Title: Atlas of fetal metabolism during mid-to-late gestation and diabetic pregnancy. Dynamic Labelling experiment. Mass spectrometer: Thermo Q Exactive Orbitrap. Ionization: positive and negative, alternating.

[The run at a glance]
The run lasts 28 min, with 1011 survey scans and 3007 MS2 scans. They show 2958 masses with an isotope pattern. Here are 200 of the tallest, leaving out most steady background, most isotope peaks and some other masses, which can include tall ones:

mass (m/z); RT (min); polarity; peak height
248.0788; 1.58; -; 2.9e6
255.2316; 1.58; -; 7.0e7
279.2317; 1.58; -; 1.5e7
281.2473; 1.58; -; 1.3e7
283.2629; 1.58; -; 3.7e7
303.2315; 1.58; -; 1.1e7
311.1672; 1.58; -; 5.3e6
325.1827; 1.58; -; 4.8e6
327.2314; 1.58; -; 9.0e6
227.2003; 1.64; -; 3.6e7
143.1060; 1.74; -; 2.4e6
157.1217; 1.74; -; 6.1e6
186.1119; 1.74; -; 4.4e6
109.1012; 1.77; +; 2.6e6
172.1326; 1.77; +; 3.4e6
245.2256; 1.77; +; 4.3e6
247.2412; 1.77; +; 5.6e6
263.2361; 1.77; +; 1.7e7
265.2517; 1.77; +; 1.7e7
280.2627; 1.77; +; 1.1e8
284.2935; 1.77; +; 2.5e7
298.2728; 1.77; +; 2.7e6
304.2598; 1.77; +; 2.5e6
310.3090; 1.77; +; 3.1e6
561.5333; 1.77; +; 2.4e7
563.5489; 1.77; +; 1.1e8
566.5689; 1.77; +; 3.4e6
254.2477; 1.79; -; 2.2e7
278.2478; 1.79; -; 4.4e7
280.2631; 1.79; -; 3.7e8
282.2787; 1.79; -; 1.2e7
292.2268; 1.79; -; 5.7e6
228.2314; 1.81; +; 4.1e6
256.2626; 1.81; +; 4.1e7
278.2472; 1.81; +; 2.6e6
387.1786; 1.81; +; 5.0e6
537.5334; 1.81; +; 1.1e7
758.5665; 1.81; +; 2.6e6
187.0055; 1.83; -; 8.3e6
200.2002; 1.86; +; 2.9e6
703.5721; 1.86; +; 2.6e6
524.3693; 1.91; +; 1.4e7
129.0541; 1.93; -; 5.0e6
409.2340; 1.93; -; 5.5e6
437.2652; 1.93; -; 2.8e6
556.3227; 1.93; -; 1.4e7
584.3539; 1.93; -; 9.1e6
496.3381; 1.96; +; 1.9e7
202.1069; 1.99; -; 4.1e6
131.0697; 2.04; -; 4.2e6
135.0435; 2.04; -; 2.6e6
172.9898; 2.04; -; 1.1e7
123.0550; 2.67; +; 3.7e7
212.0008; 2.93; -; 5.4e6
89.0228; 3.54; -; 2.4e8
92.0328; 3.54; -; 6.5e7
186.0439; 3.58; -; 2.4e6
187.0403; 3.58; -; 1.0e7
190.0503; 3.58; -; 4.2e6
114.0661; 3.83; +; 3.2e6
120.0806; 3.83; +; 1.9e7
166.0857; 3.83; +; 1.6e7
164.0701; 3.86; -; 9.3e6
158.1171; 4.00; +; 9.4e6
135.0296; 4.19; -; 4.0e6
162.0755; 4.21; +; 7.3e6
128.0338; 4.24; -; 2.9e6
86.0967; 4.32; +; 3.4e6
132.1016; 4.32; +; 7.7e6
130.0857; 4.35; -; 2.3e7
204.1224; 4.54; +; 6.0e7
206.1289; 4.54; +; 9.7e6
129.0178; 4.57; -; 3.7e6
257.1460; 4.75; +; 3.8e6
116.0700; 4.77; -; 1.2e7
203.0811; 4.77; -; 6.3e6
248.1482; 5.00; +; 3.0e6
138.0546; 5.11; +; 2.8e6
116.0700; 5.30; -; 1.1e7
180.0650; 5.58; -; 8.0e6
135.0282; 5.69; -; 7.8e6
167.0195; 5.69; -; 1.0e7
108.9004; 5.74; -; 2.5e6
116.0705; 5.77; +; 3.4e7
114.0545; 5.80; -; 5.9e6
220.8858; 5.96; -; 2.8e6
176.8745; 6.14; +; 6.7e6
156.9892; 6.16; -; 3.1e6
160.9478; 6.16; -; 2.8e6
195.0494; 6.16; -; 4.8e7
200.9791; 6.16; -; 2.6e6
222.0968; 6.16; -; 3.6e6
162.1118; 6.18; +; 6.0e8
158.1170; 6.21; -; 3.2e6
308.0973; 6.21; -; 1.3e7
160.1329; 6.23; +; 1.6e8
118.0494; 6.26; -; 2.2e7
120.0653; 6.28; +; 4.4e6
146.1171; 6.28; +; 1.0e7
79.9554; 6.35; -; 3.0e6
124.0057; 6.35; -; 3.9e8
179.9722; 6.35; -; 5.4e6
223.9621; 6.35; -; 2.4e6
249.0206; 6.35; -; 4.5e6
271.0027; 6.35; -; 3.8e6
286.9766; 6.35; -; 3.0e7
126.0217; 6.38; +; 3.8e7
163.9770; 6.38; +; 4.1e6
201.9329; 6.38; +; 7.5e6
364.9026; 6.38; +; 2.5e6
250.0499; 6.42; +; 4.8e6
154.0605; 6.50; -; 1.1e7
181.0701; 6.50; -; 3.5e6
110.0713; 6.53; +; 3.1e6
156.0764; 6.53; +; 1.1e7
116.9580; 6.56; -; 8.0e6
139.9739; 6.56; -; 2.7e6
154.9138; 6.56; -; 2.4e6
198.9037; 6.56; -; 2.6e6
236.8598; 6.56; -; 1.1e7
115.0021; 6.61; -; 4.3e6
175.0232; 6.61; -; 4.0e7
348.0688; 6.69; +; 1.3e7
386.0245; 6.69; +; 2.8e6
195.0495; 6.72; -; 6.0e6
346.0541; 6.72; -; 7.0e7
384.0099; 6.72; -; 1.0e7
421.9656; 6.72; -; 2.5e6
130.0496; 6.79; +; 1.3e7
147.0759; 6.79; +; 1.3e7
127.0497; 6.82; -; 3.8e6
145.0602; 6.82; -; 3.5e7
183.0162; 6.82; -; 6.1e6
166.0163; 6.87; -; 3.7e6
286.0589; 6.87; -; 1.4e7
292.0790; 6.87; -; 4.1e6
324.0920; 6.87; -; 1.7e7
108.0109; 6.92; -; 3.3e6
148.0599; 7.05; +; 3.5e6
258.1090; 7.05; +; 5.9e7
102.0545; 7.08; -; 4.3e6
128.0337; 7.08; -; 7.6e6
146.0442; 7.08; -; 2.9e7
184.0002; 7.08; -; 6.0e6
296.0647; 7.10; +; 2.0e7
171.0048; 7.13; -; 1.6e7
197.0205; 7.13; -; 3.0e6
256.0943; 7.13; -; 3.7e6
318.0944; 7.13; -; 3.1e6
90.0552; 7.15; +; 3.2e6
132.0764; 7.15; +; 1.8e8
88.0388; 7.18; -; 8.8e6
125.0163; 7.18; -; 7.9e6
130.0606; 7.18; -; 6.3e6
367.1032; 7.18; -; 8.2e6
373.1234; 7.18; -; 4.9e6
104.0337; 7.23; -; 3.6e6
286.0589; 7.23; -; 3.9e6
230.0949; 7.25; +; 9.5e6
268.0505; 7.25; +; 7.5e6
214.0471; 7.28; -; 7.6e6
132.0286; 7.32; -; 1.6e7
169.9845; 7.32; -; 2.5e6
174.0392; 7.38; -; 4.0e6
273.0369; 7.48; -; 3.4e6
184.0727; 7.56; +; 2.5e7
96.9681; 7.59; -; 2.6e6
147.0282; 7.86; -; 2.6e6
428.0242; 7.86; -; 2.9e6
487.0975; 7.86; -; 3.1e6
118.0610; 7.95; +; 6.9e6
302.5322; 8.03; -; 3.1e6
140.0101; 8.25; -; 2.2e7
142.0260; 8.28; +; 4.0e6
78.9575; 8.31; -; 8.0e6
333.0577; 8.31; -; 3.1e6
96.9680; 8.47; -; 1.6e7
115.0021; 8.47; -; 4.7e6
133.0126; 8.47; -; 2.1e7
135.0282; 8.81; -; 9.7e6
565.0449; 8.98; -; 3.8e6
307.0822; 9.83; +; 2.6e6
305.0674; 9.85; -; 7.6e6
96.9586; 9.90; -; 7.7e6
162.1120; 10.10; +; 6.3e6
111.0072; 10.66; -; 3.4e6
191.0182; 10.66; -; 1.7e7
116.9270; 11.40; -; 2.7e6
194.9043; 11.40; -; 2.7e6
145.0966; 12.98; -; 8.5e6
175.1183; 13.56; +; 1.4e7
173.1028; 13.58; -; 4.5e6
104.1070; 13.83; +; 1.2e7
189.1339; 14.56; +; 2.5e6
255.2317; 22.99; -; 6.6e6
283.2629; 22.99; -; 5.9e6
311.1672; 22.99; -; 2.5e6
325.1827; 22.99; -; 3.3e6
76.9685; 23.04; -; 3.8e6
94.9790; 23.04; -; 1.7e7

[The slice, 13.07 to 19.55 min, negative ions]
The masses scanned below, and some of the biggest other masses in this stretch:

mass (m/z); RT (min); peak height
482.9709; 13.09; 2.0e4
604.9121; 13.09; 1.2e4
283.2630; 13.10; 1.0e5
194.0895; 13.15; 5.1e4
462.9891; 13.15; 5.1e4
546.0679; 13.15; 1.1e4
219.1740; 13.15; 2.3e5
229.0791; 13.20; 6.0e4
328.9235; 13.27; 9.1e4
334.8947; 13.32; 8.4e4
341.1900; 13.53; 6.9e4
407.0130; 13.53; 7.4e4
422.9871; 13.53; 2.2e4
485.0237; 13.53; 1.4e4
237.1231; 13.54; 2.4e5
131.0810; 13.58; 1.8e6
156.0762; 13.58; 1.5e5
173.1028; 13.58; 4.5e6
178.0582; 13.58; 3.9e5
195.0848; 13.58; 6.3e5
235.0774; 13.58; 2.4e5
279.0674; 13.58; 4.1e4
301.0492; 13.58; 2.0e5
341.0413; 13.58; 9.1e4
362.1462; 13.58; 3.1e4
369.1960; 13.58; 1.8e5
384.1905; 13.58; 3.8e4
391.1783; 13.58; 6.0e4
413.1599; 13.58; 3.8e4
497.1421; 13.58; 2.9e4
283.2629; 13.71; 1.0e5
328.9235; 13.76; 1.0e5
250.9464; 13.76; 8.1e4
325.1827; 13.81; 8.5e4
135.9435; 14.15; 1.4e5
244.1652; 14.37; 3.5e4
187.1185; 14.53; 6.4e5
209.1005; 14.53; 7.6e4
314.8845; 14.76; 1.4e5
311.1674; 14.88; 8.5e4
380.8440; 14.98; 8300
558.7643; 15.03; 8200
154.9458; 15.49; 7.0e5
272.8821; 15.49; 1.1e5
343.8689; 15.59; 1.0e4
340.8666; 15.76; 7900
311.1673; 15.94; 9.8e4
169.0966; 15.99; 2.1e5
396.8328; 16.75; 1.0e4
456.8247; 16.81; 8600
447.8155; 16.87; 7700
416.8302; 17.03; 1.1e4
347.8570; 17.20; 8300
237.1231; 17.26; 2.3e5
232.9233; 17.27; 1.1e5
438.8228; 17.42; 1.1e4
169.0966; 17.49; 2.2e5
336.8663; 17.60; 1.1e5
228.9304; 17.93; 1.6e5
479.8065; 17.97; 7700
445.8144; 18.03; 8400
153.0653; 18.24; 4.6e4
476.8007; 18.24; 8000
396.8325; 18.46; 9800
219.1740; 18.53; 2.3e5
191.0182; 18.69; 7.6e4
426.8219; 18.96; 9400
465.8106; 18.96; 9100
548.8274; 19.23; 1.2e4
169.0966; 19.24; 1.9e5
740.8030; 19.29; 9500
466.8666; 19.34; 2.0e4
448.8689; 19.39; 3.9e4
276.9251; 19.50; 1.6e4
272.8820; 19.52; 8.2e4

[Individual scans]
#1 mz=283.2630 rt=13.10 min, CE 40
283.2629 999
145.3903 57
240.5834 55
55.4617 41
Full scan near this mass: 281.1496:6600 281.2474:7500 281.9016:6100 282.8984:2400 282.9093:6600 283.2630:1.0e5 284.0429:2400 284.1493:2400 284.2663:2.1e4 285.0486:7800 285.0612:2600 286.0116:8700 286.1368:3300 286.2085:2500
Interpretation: Ion formula C18H35O2-; adduct and structure open. A better scan would help confirm this.

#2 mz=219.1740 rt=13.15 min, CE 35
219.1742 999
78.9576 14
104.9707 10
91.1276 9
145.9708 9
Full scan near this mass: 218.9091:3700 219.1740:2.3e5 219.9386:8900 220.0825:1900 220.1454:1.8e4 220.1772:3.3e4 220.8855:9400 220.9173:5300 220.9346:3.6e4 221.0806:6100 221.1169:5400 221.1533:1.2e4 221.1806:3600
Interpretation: Ion formula probably C15H23O-.

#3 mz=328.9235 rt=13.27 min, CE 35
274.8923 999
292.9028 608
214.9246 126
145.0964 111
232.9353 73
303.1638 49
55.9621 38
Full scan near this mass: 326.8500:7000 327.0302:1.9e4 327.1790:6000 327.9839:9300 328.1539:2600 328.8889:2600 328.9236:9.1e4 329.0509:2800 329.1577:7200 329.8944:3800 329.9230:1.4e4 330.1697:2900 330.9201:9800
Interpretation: Likely inorganic or metal-containing ion. Confidence 0.80.

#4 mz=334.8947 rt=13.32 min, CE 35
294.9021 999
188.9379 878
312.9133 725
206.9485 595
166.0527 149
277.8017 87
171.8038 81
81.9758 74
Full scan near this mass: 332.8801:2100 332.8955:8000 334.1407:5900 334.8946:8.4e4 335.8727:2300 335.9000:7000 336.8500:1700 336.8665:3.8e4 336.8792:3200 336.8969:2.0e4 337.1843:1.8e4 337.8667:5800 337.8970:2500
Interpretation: Likely inorganic or metal-containing ion. Confidence 0.80.

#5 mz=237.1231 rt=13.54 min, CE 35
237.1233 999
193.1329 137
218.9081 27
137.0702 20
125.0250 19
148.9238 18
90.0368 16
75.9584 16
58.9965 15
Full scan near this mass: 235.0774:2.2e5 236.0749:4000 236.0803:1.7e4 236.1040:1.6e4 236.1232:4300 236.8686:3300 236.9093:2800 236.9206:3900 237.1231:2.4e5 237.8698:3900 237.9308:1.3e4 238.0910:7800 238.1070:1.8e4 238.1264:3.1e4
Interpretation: Ion formula probably C12H17N2O3-. A better scan would help confirm this.

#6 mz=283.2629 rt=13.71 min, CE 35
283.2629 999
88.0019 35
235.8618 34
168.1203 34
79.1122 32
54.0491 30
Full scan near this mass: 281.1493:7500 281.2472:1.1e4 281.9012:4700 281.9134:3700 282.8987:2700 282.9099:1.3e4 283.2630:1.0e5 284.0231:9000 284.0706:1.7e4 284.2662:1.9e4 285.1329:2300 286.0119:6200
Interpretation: Ion formula C18H35O2-; adduct and structure open.

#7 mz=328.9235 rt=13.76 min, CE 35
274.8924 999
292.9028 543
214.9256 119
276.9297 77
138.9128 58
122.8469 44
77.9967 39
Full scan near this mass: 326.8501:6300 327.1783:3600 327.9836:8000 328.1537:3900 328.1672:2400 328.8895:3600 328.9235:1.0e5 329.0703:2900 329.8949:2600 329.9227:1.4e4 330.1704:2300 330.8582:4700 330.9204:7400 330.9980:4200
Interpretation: Likely inorganic or metal-containing ion. Confidence 0.80.

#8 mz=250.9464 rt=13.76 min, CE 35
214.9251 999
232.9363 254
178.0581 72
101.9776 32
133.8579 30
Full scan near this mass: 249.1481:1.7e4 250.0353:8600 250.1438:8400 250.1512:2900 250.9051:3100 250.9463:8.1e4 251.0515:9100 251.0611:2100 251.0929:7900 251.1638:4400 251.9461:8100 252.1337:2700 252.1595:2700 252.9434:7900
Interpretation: Likely inorganic or metal-containing ion. A better scan would help confirm this. Confidence 0.78.

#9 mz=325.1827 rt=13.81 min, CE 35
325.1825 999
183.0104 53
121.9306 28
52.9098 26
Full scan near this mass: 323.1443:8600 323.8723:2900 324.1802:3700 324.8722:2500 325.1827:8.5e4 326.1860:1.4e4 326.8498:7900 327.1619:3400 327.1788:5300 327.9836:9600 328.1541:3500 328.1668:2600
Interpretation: Ion formula C18H29O3S-; adduct and structure open. A better scan would help confirm this.

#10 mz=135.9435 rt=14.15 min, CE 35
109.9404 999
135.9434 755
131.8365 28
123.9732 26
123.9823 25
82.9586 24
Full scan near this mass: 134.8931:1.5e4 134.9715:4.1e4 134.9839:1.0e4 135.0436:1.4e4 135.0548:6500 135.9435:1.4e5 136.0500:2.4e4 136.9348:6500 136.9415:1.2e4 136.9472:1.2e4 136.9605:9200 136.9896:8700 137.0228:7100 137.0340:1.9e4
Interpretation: Likely inorganic or metal-containing ion. Confidence 0.65.

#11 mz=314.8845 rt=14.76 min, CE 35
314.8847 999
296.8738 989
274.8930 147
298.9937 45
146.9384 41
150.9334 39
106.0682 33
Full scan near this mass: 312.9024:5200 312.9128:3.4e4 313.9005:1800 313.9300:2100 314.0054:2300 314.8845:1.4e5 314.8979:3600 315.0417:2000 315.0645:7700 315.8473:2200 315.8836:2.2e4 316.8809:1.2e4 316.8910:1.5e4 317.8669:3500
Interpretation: Likely inorganic or metal-containing ion. Confidence 0.65.

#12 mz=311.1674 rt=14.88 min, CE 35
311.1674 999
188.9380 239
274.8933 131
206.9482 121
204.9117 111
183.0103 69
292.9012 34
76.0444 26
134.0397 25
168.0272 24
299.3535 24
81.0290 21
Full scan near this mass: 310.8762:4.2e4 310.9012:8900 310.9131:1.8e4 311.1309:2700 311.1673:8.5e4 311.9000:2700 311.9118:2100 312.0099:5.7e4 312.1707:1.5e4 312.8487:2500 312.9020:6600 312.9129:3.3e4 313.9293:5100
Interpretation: C17H27O3S-; most likely C17H28O3S as [M-H]-. No structure assigned.

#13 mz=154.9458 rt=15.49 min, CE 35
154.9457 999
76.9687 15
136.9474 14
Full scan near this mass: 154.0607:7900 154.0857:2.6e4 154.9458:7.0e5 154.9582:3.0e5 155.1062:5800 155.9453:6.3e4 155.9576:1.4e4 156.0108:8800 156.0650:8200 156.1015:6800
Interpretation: Likely inorganic or metal-containing ion. A better scan would help confirm this. Confidence 0.78.

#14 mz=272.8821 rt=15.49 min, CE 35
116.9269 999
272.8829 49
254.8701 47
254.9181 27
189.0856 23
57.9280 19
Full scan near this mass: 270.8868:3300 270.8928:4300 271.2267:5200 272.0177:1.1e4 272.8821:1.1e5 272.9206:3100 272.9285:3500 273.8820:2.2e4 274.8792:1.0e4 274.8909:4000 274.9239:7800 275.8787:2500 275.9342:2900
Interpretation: Likely inorganic or metal-containing ion. A better scan would help confirm this. Confidence 0.78.

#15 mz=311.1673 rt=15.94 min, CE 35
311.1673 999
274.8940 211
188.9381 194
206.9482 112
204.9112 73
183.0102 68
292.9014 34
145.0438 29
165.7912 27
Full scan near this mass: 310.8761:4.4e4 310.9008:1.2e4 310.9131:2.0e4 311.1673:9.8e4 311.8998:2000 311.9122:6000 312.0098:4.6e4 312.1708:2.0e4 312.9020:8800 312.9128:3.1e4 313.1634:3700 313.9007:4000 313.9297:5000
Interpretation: C17H27O3S-; most likely C17H28O3S as [M-H]-. No structure assigned.

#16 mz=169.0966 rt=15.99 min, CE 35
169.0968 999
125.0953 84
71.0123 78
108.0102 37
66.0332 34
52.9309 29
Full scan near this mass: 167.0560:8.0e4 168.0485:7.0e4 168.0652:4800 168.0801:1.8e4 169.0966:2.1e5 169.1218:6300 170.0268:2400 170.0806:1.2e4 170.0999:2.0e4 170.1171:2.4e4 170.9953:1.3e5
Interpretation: Ion formula probably C8H13N2O2-. The call may need more than this one scan.

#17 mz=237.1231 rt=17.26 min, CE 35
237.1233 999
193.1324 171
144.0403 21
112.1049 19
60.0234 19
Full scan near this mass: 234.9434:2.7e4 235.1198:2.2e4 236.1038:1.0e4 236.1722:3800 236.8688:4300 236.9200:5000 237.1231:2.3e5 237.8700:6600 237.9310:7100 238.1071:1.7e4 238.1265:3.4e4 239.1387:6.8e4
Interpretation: Ion formula C12H17N2O3-; adduct and structure open. A better scan would help confirm this.

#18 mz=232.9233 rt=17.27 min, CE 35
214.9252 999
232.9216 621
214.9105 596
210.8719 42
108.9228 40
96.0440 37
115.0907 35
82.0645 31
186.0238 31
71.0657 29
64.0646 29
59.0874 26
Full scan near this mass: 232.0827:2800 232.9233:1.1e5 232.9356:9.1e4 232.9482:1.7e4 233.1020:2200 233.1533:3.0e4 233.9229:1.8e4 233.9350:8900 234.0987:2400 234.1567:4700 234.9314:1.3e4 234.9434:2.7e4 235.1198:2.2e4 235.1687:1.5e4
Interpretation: Likely inorganic or metal-containing ion. Confidence 0.65. The spectrum may be mixed.

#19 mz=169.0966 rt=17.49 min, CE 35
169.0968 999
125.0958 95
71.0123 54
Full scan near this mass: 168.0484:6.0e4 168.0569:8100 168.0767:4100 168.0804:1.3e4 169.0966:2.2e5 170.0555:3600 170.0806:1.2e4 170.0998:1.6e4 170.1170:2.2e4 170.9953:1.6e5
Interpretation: Ion formula probably C8H13N2O2-. A better scan would help confirm this.

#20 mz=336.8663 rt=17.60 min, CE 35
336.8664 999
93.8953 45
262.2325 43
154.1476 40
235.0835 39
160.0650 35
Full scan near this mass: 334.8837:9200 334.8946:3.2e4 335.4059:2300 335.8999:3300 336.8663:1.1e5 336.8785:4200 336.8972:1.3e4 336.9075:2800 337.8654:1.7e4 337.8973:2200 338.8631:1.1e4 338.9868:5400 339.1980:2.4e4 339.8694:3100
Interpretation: Likely inorganic or metal-containing ion. A better scan would help confirm this. Confidence 0.78.

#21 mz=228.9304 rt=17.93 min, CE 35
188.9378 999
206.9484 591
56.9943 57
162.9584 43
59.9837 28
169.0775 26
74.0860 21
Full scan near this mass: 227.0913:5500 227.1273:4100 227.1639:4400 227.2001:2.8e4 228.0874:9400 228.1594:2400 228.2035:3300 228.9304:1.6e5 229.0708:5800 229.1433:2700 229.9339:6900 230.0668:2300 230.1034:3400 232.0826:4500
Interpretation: Likely inorganic or metal-containing ion. Confidence 0.80.

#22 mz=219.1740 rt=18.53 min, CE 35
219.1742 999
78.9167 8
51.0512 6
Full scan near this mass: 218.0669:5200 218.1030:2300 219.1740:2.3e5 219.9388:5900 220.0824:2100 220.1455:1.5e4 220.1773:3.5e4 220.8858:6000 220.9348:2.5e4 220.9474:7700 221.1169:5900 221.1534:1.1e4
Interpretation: Ion formula probably C15H23O-. A better scan would help confirm this.

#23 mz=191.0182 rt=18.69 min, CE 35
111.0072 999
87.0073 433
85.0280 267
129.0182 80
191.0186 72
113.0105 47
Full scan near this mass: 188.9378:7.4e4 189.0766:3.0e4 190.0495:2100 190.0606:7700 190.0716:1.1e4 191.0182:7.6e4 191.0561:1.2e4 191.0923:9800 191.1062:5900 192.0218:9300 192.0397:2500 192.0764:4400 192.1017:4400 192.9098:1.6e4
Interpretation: Ion formula C6H7O7-; adduct and structure open. A better scan would help confirm this. Some main peaks are unassigned, so the spectrum may be mixed.

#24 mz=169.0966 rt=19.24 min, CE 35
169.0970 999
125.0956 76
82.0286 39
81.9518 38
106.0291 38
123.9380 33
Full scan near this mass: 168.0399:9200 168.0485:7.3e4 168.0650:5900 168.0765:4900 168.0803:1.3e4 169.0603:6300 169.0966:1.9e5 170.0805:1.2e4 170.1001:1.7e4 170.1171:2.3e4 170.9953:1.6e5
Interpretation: Ion formula C8H13N2O2-; adduct and structure open. A better scan would help confirm this.

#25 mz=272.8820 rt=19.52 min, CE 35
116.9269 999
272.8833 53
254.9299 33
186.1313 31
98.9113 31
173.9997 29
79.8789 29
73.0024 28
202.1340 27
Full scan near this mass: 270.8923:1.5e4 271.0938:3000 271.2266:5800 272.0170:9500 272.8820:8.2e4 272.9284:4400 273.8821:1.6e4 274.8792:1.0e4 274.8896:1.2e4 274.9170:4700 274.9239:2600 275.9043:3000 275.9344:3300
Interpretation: Likely inorganic or metal-containing ion. Confidence 0.65.

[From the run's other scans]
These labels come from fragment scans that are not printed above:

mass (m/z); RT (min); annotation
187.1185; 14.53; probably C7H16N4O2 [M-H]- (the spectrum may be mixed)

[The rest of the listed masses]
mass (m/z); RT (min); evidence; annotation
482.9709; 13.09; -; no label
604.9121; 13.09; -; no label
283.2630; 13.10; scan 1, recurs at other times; probably C18H35O2- (perhaps background, or a peak's tail)
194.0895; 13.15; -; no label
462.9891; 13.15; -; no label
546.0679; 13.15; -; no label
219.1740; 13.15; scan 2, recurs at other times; tentatively C15H23O- (perhaps background, or a peak's tail)
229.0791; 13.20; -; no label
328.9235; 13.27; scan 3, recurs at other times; probably an inorganic or metal-containing ion (perhaps background, or a peak's tail)
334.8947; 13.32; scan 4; probably an inorganic or metal-containing ion
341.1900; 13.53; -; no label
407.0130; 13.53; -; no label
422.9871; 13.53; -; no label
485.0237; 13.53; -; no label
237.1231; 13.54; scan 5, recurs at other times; tentatively C12H17N2O3- (perhaps background, or a peak's tail)
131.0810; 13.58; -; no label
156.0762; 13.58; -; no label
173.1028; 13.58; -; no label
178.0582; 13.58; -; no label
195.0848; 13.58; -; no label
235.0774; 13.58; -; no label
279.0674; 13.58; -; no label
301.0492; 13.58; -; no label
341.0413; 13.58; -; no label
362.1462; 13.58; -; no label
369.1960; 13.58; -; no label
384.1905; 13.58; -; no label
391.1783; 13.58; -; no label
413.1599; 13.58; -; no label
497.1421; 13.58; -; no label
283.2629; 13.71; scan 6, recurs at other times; probably C18H35O2- (perhaps background, or a peak's tail)
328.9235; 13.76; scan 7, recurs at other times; probably an inorganic or metal-containing ion (perhaps background, or a peak's tail)
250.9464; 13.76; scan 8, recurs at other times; probably an inorganic or metal-containing ion (perhaps background, or a peak's tail)
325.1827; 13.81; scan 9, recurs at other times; probably C18H29O3S- (perhaps background, or a peak's tail)
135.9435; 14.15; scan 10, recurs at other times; probably an inorganic or metal-containing ion (perhaps background, or a peak's tail)
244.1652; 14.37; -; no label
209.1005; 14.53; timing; probably [M+Na-2H]- of the molecule that gives 187.1185 (C7H16N4O2)
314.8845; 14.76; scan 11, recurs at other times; probably an inorganic or metal-containing ion (perhaps background, or a peak's tail)
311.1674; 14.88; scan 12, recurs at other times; probably C17H28O3S [M-H]- (perhaps background, or a peak's tail)
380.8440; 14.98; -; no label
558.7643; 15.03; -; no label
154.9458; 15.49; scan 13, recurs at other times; probably an inorganic or metal-containing ion (perhaps background, or a peak's tail)
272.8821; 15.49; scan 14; probably an inorganic or metal-containing ion
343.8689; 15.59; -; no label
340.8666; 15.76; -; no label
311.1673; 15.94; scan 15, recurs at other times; probably C17H28O3S [M-H]- (perhaps background, or a peak's tail)
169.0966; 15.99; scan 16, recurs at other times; tentatively C8H13N2O2- (perhaps background, or a peak's tail)
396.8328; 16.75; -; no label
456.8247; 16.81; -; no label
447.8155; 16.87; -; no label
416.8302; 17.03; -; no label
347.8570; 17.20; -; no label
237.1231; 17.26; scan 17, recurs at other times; probably C12H17N2O3- (perhaps background, or a peak's tail)
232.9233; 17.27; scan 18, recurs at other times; probably an inorganic or metal-containing ion (perhaps background, or a peak's tail)
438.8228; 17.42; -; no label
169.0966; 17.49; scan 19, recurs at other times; tentatively C8H13N2O2- (perhaps background, or a peak's tail)
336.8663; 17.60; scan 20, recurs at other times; probably an inorganic or metal-containing ion (perhaps background, or a peak's tail)
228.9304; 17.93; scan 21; probably an inorganic or metal-containing ion
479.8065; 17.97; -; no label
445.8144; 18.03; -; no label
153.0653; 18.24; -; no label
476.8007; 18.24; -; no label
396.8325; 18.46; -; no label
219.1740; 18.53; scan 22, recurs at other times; tentatively C15H23O- (perhaps background, or a peak's tail)
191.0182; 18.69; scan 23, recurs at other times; probably C6H7O7- (the spectrum may be mixed) (perhaps background, or a peak's tail)
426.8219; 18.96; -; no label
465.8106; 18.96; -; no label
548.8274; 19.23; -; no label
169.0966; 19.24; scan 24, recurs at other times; probably C8H13N2O2- (perhaps background, or a peak's tail)
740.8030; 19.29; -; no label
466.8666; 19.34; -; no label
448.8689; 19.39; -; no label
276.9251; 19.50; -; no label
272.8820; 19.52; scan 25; probably an inorganic or metal-containing ion

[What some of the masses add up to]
- At 14.53 min, 2 masses probably come from one molecule, C7H16N4O2: 187.1185 [M-H]- and 209.1005 [M+Na-2H]-.